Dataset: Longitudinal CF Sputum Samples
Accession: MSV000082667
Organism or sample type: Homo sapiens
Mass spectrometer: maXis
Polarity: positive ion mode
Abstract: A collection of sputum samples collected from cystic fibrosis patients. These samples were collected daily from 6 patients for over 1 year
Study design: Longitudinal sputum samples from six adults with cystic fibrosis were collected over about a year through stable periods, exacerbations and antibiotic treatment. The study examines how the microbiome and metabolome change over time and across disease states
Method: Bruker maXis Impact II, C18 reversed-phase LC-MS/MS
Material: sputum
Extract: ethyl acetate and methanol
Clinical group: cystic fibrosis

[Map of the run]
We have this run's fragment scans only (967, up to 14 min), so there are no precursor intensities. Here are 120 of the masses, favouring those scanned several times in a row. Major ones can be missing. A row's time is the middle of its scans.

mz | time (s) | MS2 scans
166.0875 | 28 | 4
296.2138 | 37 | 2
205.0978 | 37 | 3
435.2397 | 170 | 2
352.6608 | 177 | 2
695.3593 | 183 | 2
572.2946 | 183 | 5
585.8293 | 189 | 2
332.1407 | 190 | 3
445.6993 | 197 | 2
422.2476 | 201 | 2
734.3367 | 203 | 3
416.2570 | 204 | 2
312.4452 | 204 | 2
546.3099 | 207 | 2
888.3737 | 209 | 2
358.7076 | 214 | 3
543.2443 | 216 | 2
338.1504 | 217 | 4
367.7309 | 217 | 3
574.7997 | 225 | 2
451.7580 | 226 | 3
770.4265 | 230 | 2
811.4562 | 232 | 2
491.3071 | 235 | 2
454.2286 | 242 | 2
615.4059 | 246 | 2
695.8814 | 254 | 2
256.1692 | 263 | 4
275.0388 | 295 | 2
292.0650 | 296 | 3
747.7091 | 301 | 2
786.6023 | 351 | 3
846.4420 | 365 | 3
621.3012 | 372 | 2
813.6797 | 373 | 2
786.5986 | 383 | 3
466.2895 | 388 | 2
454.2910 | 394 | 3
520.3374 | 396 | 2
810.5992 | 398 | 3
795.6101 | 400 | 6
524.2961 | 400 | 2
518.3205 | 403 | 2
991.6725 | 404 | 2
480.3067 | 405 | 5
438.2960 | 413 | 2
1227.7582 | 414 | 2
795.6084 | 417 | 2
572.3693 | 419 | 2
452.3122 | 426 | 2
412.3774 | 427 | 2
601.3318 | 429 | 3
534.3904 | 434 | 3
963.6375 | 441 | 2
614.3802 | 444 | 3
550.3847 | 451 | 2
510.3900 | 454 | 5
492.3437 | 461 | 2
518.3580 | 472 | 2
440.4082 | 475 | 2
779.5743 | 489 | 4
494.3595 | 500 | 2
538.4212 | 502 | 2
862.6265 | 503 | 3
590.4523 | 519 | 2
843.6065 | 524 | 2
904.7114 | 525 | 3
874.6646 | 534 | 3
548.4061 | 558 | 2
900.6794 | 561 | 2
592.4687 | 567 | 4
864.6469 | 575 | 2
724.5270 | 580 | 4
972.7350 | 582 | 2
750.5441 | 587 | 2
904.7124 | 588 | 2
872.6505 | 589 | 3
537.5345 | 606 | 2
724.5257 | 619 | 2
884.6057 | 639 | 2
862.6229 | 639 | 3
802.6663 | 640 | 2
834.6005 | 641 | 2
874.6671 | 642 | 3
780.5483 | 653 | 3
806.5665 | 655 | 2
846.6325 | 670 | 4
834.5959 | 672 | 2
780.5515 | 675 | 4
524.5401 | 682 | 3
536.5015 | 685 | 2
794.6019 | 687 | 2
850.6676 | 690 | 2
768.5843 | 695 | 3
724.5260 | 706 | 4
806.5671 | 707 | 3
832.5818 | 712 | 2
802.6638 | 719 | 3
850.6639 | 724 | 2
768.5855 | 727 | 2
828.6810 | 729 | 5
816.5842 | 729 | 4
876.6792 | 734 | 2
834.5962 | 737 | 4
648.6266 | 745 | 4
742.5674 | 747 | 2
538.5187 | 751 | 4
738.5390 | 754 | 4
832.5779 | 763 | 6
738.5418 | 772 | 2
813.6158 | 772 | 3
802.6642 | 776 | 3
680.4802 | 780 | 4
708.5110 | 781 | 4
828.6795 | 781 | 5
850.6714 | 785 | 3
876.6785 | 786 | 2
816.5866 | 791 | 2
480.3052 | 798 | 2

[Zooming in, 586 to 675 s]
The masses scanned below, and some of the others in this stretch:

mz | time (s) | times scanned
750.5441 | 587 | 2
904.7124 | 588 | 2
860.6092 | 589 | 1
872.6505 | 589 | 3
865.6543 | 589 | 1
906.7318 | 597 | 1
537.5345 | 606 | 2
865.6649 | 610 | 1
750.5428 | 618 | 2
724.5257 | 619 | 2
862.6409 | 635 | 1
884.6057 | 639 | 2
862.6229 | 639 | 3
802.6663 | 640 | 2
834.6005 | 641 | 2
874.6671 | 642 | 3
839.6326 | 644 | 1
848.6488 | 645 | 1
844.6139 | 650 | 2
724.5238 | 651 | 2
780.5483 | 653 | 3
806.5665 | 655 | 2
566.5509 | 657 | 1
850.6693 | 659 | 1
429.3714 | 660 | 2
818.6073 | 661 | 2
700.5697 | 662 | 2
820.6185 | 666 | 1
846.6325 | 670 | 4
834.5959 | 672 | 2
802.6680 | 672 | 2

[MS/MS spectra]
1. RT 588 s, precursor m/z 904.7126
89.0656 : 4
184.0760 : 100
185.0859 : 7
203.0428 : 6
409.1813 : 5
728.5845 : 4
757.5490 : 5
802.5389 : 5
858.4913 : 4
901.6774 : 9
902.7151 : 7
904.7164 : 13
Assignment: Likely formula C54H98NO7P ([M+H]+, ion C54H99NO7P+).

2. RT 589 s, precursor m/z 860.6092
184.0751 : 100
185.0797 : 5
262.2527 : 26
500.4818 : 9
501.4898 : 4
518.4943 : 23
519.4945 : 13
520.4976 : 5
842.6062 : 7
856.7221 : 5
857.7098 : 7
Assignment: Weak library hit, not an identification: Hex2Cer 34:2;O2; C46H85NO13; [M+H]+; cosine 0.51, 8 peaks.

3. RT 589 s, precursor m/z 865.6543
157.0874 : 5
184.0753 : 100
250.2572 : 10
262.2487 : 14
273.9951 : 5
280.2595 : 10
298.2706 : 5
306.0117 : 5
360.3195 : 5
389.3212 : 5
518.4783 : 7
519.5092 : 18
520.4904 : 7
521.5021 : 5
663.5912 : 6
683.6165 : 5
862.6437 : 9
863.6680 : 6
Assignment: Tentative composition C50H91NO8P+. The selected precursor is its M+1 isotope peak.

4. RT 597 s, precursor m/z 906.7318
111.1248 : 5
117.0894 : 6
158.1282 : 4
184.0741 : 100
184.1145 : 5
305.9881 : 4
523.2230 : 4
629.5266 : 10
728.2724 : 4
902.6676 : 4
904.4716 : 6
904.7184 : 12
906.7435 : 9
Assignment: Likely formula C54H100NO7P ([M+H]+, ion C54H101NO7P+). Likely class: Glycerophospholipids. A better scan would help confirm this.
Assigned peaks:
  184.1145: C13H14N+
  629.5266: C37H74O5P+
  906.7435: C54H101NO7P+ precursor

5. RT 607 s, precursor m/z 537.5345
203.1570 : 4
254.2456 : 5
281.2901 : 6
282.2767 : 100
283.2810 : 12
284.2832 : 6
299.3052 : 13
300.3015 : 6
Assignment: Composition C34H69N2O2+; not identified further. A better scan would help confirm this.

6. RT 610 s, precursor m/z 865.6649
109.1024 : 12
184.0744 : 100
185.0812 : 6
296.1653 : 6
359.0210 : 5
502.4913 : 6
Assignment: Tentatively the lipid PS 40:0 (C46H90NO10P, [M+NH4]+).
Assigned peaks:
  109.1024: C8H13+
  185.0812: C9H13O4+

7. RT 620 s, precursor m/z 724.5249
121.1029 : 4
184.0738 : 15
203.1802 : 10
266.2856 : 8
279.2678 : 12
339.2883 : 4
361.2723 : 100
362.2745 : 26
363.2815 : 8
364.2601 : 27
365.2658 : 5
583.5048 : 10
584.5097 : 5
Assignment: Composition C41H75NO7P+; not identified further. Likely class: Glycerophospholipids. A better scan would help confirm this.
Assigned peaks:
  121.1029: C9H13+
  203.1802: C15H23+
  266.2856: C18H36N+
  279.2678: C19H35O+
  339.2883: C21H39O3+
  361.2723: C23H37O3+
  364.2601: C18H39NO4P+

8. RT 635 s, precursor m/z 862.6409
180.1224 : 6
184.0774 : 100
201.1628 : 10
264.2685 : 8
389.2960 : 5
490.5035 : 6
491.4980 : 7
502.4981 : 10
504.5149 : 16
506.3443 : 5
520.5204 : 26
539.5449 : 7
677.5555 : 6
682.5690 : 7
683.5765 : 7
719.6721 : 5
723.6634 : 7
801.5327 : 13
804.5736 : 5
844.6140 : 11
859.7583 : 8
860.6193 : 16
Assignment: Tentatively the lipid PC 42:6 (C50H88NO8P, [M+H]+). A better scan would help confirm this.
Assigned peaks:
  180.1224: C7H18NO4+
  201.1628: C15H21+
  264.2685: C18H34N+
  490.5035: C33H64NO+
  502.4981: C34H64NO+
  504.5149: C34H66NO+
  539.5449: C35H71O3+

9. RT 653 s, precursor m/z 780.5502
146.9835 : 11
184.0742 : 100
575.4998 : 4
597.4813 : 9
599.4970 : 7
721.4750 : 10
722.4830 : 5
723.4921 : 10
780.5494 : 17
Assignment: Tentative composition C42H80NNaO8P+.
Assigned peaks:
  721.4750: C39H71NaO8P+ (loss of C3H9N)
  722.4830: C38H70NNaO8P+ (loss of C4H10)
  723.4921: C39H73NaO8P+ (loss of C3H7N)
  780.5494: C42H80NNaO8P+ precursor

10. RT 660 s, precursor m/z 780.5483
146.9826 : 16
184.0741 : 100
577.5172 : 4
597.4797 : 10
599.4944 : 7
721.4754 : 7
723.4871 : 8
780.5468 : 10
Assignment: Tentative composition C42H80NNaO8P+. Likely class: Glycerophospholipids.
Assigned peaks:
  146.9826: C2H5NaO4P+
  721.4754: C39H71NaO8P+ (loss of C3H9N)
  780.5468: C42H80NNaO8P+ precursor

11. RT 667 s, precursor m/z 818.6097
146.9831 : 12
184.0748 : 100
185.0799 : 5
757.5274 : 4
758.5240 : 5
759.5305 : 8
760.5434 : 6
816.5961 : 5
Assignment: Likely formula C48H84NO7P ([M+H]+, ion C48H85NO7P+). A better scan would help confirm this.
Assigned peaks:
  146.9831: C4H4O4P+
  759.5305: C45H76O7P+ (loss of C3H9N)

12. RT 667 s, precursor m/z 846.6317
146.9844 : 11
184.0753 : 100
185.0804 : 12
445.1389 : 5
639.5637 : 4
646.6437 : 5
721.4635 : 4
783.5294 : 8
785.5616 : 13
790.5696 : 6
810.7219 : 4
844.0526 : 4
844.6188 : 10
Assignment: Tentatively the lipid PC O-42:7 (C50H88NO7P, [M+H]+). A better scan would help confirm this.
Assigned peaks:
  146.9844: C4H4O4P+
  790.5696: C46H81NO7P+ (loss of C4H8)

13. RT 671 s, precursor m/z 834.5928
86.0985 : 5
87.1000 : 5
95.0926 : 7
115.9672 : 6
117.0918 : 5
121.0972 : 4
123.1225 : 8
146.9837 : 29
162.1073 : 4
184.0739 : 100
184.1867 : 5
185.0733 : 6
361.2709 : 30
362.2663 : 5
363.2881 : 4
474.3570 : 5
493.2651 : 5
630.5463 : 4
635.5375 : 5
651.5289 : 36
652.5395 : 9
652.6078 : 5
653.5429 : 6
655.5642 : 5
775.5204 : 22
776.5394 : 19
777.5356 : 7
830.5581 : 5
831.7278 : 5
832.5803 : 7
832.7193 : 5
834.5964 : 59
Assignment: Likely formula C48H84NO8P ([M+H]+, ion C48H85NO8P+). A better scan would help confirm this.
Assigned peaks:
  86.0985: C5H12N+
  117.0918: C6H13O2+
  146.9837: C4H4O4P+
  363.2881: C23H39O3+
  652.6078: C44H78NO2+ (loss of C4H7O6P)
  834.5964: C48H85NO8P+ precursor

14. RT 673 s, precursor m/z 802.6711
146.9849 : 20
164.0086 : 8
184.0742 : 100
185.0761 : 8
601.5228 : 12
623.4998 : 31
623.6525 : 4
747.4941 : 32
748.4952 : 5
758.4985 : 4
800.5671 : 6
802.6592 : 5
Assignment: Tentative composition C46H93NO7P+. A better scan would help confirm this.
Assigned peaks:
  146.9849: C4H4O4P+
  623.4998: C34H72O7P+ (loss of C12H21N)
  623.6525: C45H83+

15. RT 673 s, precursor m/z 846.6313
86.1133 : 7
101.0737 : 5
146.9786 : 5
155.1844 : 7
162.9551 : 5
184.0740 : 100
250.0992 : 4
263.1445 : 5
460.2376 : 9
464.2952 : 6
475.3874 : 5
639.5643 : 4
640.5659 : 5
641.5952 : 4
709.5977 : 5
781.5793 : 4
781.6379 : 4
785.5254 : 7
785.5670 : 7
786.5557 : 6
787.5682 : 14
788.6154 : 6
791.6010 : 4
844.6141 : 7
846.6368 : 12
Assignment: Tentatively the lipid PC O-42:7 (C50H88NO7P, [M+H]+). A better scan would help confirm this.
Assigned peaks:
  641.5952: C43H77O3+
  787.5682: C47H80O7P+ (loss of C3H9N)
  791.6010: C47H84O7P+ (loss of C3H5N)
  846.6368: C50H89NO7P+ precursor

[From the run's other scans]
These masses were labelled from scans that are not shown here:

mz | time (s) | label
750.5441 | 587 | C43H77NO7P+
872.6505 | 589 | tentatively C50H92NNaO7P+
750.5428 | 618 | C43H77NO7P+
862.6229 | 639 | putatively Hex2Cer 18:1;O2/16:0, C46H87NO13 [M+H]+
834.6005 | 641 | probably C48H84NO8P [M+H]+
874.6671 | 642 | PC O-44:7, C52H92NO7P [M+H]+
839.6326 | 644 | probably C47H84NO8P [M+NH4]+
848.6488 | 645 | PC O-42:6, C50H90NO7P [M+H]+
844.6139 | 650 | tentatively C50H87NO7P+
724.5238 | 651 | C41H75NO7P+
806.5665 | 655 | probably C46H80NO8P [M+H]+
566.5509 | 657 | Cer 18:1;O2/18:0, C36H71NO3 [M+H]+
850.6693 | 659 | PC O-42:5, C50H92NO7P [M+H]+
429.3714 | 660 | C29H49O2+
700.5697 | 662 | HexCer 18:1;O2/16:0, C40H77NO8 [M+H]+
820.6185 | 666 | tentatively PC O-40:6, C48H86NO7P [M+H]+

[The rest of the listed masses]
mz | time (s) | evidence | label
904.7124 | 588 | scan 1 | probably C54H98NO7P [M+H]+
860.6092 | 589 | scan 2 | not assigned
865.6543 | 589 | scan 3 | perhaps an isotope peak of C50H91NO8P+
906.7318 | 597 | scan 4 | probably C54H100NO7P [M+H]+
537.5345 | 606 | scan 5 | probably C34H69N2O2+
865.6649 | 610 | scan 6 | tentatively PS 40:0, C46H90NO10P [M+NH4]+
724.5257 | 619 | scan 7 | probably C41H75NO7P+
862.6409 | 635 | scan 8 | tentatively PC 42:6, C50H88NO8P [M+H]+
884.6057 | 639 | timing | probably [M+Na]+ of the molecule that gives 862.6229 (putatively Hex2Cer 18:1;O2/16:0)
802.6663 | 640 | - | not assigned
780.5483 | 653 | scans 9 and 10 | tentatively C42H80NNaO8P+
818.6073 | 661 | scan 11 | probably C48H84NO7P [M+H]+
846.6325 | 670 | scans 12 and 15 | tentatively PC O-42:7, C50H88NO7P [M+H]+
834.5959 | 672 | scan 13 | probably C48H84NO8P [M+H]+
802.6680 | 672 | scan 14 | tentatively C46H93NO7P+

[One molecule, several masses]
- At 639 s, 2 masses probably come from one molecule, putatively Hex2Cer 18:1;O2/16:0 (C46H87NO13): 862.6229 [M+H]+ and 884.6057 [M+Na]+.